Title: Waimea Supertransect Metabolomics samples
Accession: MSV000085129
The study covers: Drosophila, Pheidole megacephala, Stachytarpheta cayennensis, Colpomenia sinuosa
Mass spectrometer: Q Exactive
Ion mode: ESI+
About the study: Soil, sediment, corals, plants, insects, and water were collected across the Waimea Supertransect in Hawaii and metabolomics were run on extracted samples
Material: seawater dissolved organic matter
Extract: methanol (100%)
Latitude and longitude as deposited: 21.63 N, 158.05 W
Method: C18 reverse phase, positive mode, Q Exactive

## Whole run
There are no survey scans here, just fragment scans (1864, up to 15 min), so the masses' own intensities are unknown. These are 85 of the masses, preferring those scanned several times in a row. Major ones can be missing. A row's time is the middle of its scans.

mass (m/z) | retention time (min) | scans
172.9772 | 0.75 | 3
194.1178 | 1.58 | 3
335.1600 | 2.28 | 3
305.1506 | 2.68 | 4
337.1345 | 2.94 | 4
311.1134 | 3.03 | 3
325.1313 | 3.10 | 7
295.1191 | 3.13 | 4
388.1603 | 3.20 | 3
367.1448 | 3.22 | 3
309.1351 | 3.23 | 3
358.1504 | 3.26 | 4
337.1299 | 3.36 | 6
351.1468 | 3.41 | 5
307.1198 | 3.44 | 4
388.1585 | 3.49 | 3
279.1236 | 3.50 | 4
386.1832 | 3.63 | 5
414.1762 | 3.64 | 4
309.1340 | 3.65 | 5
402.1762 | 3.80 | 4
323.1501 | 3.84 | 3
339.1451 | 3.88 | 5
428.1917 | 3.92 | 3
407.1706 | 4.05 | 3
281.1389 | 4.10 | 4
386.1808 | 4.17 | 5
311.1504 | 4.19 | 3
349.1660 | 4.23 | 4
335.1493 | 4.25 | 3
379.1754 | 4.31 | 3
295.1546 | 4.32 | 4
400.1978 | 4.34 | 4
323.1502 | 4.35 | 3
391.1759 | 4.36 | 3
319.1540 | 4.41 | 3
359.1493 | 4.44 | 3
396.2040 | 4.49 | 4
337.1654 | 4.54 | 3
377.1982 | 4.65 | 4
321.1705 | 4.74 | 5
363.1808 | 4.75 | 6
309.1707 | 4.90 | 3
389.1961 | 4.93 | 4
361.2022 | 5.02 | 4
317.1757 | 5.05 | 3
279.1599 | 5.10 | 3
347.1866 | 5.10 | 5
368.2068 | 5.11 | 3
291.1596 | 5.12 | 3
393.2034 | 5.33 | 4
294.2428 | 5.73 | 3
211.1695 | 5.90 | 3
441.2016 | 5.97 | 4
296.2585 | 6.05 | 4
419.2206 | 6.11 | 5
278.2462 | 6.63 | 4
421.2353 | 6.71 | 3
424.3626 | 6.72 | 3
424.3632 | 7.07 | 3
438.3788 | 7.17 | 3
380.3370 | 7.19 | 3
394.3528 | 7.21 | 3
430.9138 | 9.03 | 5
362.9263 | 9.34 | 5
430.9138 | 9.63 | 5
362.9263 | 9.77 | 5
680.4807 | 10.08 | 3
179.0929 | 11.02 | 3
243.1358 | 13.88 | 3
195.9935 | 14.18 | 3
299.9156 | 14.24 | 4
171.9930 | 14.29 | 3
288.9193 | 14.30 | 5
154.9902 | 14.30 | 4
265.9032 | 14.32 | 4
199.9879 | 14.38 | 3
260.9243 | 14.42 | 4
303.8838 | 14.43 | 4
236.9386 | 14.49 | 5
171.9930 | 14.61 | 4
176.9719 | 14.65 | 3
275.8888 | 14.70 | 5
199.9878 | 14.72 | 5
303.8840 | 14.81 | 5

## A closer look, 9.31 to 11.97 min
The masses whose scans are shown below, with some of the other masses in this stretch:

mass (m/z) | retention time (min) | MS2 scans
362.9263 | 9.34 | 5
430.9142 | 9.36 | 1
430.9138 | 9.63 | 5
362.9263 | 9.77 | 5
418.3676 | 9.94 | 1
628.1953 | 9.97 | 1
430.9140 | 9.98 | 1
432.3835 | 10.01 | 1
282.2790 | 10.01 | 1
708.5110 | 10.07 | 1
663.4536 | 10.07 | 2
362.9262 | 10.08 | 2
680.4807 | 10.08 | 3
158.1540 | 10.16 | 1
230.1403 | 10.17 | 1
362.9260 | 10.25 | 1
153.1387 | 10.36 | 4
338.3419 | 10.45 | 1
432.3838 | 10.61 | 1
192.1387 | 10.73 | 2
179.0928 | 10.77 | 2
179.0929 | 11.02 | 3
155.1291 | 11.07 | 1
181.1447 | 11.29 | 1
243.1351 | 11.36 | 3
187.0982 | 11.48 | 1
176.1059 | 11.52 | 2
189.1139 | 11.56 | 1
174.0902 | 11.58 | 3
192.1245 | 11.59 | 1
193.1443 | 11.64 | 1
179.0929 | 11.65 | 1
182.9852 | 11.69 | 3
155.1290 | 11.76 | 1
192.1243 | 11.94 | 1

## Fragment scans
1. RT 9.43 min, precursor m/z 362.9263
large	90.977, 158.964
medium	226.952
Likely salt cluster ion. Confidence 0.94.

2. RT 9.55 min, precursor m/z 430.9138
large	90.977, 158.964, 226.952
Likely salt cluster ion. Confidence 0.84.

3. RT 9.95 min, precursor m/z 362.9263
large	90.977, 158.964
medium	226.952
Likely salt cluster ion. Confidence 0.94.

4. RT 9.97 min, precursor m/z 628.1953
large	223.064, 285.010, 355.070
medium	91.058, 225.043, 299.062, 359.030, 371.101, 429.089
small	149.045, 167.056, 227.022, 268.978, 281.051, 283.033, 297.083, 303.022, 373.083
Likely siloxane background ion. Confidence 0.95.

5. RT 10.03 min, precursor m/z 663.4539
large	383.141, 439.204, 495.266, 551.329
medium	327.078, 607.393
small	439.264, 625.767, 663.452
[M+H]+ of C42H63O4P, probably Tris(2,4-di-tert-butylphenyl)phosphate, CC(C)(C)c1ccc(OP(=O)(Oc2ccc(C(C)(C)C)cc2C(C)(C)C)Oc2ccc(C(C)(C)C)cc2C(C)(C)C)c(C(C)(C)C)c1. Confidence 0.77. Class: Organic phosphoric acids and derivatives.
Ranked candidates for C42H63O4P [M+H]+: Tris(2,4-di-tert-butylphenyl)phosphate, CC(C)(C)c1ccc(OP(=O)(Oc2ccc(C(C)(C)C)cc2C(C)(C)C)Oc2ccc(C(C)(C)C)cc2C(C)(C)C)c(C(C)(C)C)c1 77%; tris(3,5-ditert-butylphenyl) phosphate, CC(C)(C)c1cc(OP(=O)(Oc2cc(C(C)(C)C)cc(C(C)(C)C)c2)Oc2cc(C(C)(C)C)cc(C(C)(C)C)c2)cc(C(C)(C)C)c1 4%; none of these 19%
Fragment ions: 663.452 C42H64O4P+ (precursor); 607.393 C38H56O4P+; 551.329 C34H48O4P+; 495.266 C30H40O4P+; 439.204 C26H32O4P+; 383.141 C22H24O4P+

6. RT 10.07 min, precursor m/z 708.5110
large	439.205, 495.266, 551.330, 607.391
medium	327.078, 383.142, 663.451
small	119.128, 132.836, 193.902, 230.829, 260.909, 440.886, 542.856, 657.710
Candidate ion formulas, none certain: C37H76NO7P2+ 0.38.

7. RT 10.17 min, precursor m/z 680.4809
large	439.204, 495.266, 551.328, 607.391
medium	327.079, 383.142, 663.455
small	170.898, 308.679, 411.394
Elutes with scan 5, and together they fit one molecule, C42H63O4P, as [M+H]+ there and [M+NH4]+ here. [M+NH4]+ of C42H63O4P, probably Tris(2,4-di-tert-butylphenyl)phosphate, CC(C)(C)c1ccc(OP(=O)(Oc2ccc(C(C)(C)C)cc2C(C)(C)C)Oc2ccc(C(C)(C)C)cc2C(C)(C)C)c(C(C)(C)C)c1. Confidence 0.84.
Ranked candidates for C42H63O4P [M+NH4]+: Tris(2,4-di-tert-butylphenyl)phosphate, CC(C)(C)c1ccc(OP(=O)(Oc2ccc(C(C)(C)C)cc2C(C)(C)C)Oc2ccc(C(C)(C)C)cc2C(C)(C)C)c(C(C)(C)C)c1 84%; none of these 16%
Fragment ions: 663.455 C42H64O4P+; 607.391 C38H56O4P+; 495.266 C30H40O4P+; 439.204 C26H32O4P+; 383.142 C22H24O4P+; 327.079 C18H16O4P+

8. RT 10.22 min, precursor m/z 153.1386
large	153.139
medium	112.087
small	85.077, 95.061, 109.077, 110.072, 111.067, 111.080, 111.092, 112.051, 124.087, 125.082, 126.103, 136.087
Composition C9H17N2+; not identified further. This scan alone may not settle the call.

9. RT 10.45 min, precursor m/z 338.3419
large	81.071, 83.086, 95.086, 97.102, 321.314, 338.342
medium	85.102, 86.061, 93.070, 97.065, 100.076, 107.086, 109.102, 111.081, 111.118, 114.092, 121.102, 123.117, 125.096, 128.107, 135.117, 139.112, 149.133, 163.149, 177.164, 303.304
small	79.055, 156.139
Likely formula C22H43NO ([M+H]+, ion C22H44NO+). Confidence 0.96.
Fragment ions: 338.342 C22H44NO+ (precursor); 303.304 C22H39+; 177.164 C13H21+; 163.149 C12H19+; 156.139 C9H18NO+; 149.133 C11H17+; 139.112 C9H15O+; 135.117 C10H15+; 128.107 C7H14NO+; 125.096 C8H13O+; 123.117 C9H15+; 121.102 C9H13+; 114.092 C6H12NO+; 111.118 C8H15+; 111.081 C7H11O+; 109.102 C8H13+; 107.086 C8H11+; 100.076 C5H10NO+; 97.102 C7H13+; 97.065 C6H9O+; 95.086 C7H11+; 93.070 C7H9+; 86.061 C4H8NO+; 85.102 C6H13+; 83.086 C6H11+; 81.071 C6H9+; 79.055 C6H7+

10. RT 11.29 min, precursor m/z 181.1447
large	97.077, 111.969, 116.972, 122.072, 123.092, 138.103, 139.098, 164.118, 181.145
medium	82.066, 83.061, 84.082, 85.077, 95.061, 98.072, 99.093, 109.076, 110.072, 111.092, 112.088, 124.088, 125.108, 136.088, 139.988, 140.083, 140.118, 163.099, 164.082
Best ion formula, uncertain: C9H17N4+. Confidence 0.88.
Fragment ions: 181.145 C9H17N4+ (precursor); 164.118 C9H14N3+; 139.098 C6H11N4+; 138.103 C7H12N3+; 136.088 C7H10N3+; 125.108 C7H13N2+; 124.088 C6H10N3+; 123.092 C7H11N2+; 122.072 C6H8N3+; 112.088 C5H10N3+; 111.092 C6H11N2+; 110.072 C5H8N3+; 109.076 C6H9N2+; 99.093 C5H11N2+; 98.072 C4H8N3+; 97.077 C5H9N2+; 95.061 C5H7N2+; 85.077 C4H9N2+; 84.082 C5H10N+; 83.061 C4H7N2+; 82.066 C5H8N+

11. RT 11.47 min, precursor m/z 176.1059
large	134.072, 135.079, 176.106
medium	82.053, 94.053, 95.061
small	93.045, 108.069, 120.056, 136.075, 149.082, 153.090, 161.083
Small ions: 134.072 C7H8N3+.

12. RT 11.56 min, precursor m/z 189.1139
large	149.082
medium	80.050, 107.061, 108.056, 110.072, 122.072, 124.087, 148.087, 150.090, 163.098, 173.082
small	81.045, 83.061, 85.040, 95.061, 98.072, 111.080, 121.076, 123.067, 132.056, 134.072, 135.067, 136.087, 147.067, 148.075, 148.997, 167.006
Likely formula C10H12N4 ([M+H]+, ion C10H13N4+). Confidence 0.84.
Ranked candidates for C10H12N4 [M+H]+: C#CCN(C)c1c(C#N)c(C)nn1C 17%; none of these 83%
Fragment ions: 173.082 C9H9N4+; 163.098 C8H11N4+; 150.090 C7H10N4+•; 149.082 C7H9N4+; 148.087 C8H10N3+; 147.067 C7H7N4+; 136.087 C7H10N3+; 132.056 C7H6N3+; 124.087 C6H10N3+; 122.072 C6H8N3+; 110.072 C5H8N3+; 108.056 C5H6N3+; 107.061 C6H7N2+; 95.061 C5H7N2+; 83.061 C4H7N2+; 81.045 C4H5N2+; 80.050 C5H6N+

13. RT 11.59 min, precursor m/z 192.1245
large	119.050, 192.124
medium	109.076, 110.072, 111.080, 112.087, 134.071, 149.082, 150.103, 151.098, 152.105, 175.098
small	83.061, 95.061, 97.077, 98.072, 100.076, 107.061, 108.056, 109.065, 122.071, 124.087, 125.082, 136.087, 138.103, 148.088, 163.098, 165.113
Composition C9H14N5+; not identified further. Confidence 1.00.
Fragment ions: 192.124 C9H14N5+ (precursor); 175.098 C9H11N4+; 152.105 C7H12N4+•; 151.098 C7H11N4+; 150.103 C8H12N3+; 149.082 C7H9N4+; 148.088 C8H10N3+; 138.103 C7H12N3+; 136.087 C7H10N3+; 134.071 C7H8N3+; 125.082 C5H9N4+; 124.087 C6H10N3+; 122.071 C6H8N3+; 112.087 C5H10N3+; 110.072 C5H8N3+; 109.076 C6H9N2+; 108.056 C5H6N3+; 107.061 C6H7N2+; 98.072 C4H8N3+; 97.077 C5H9N2+; 95.061 C5H7N2+; 83.061 C4H7N2+

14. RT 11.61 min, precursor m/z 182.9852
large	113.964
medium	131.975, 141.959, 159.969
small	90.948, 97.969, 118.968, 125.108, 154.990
Likely inorganic or metal-containing ion. Confidence 0.80.

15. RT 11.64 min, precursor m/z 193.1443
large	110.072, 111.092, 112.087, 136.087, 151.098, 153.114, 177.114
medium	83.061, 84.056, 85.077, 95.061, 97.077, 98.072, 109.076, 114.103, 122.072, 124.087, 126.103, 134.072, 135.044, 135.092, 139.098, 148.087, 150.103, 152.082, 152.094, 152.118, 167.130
Best ion formula, uncertain: C10H17N4+. Confidence 0.81.
Fragment ions: 167.130 C8H15N4+; 153.114 C7H13N4+; 152.118 C8H14N3+; 151.098 C7H11N4+; 150.103 C8H12N3+; 148.087 C8H10N3+; 139.098 C6H11N4+; 136.087 C7H10N3+; 135.092 C8H11N2+; 134.072 C7H8N3+; 126.103 C6H12N3+; 124.087 C6H10N3+; 122.072 C6H8N3+; 114.103 C5H12N3+; 112.087 C5H10N3+; 111.092 C6H11N2+; 110.072 C5H8N3+; 109.076 C6H9N2+; 98.072 C4H8N3+; 97.077 C5H9N2+; 95.061 C5H7N2+; 85.077 C4H9N2+; 84.056 C3H6N3+; 83.061 C4H7N2+

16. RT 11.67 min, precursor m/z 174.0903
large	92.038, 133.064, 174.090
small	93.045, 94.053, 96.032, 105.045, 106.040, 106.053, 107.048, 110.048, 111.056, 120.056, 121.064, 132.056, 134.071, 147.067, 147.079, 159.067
Neutral losses: HCN to 147.079. Small ions: 134.071 C7H8N3+, 132.056 C7H6N3+.

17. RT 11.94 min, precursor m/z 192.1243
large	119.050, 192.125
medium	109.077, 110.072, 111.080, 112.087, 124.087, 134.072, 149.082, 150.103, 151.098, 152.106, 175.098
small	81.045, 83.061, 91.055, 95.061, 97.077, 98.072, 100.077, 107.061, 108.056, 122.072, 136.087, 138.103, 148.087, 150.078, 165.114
Composition C9H14N5+; not identified further. Confidence 1.00.
Fragment ions: 192.125 C9H14N5+ (precursor); 175.098 C9H11N4+; 165.114 C8H13N4+; 152.106 C7H12N4+•; 151.098 C7H11N4+; 150.103 C8H12N3+; 150.078 C6H8N5+; 149.082 C7H9N4+; 148.087 C8H10N3+; 138.103 C7H12N3+; 136.087 C7H10N3+; 134.072 C7H8N3+; 124.087 C6H10N3+; 122.072 C6H8N3+; 112.087 C5H10N3+; 110.072 C5H8N3+; 109.077 C6H9N2+; 108.056 C5H6N3+; 107.061 C6H7N2+; 98.072 C4H8N3+; 97.077 C5H9N2+; 95.061 C5H7N2+; 83.061 C4H7N2+; 81.045 C4H5N2+

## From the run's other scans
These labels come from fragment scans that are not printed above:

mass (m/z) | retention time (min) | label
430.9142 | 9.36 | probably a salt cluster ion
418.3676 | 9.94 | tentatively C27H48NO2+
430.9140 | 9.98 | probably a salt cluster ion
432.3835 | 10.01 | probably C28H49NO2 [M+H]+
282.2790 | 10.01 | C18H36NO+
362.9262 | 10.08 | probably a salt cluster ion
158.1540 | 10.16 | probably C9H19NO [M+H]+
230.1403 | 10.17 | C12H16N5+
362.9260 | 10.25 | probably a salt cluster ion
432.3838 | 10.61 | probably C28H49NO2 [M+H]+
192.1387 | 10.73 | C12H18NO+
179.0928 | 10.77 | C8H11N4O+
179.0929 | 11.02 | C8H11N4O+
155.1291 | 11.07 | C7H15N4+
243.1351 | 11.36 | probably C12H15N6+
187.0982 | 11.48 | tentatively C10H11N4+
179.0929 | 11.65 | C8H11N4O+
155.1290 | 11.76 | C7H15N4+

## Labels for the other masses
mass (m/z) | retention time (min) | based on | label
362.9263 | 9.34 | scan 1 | probably a salt cluster ion
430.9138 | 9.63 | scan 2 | probably a salt cluster ion
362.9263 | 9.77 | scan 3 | probably a salt cluster ion
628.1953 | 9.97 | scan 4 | probably a siloxane background ion
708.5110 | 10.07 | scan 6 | no label
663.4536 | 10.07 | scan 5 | likely Tris(2,4-di-tert-butylphenyl)phosphate, C42H63O4P [M+H]+, usually a lab contaminant
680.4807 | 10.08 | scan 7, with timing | probably [M+NH4]+ of the molecule that gives 663.4536 (likely Tris(2,4-di-tert-butylphenyl)phosphate), usually a lab contaminant
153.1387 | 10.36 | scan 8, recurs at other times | probably C9H17N2+ (perhaps background, or a peak's tail)
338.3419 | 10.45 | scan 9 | probably C22H43NO [M+H]+
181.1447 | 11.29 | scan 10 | tentatively C9H17N4+
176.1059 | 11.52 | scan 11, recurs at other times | no label (perhaps background, or a peak's tail)
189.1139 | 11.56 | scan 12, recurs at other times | probably C10H12N4 [M+H]+ (perhaps background, or a peak's tail)
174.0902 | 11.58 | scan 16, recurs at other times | no label (perhaps background, or a peak's tail)
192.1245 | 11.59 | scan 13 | C9H14N5+
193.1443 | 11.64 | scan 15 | tentatively C10H17N4+
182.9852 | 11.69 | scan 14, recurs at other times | probably an inorganic or metal-containing ion (perhaps background, or a peak's tail)
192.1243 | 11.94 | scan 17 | C9H14N5+

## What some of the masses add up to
- At 10.07 min, 2 masses probably come from one molecule, likely Tris(2,4-di-tert-butylphenyl)phosphate (C42H63O4P), usually a lab contaminant: 663.4536 [M+H]+ and 680.4807 [M+NH4]+.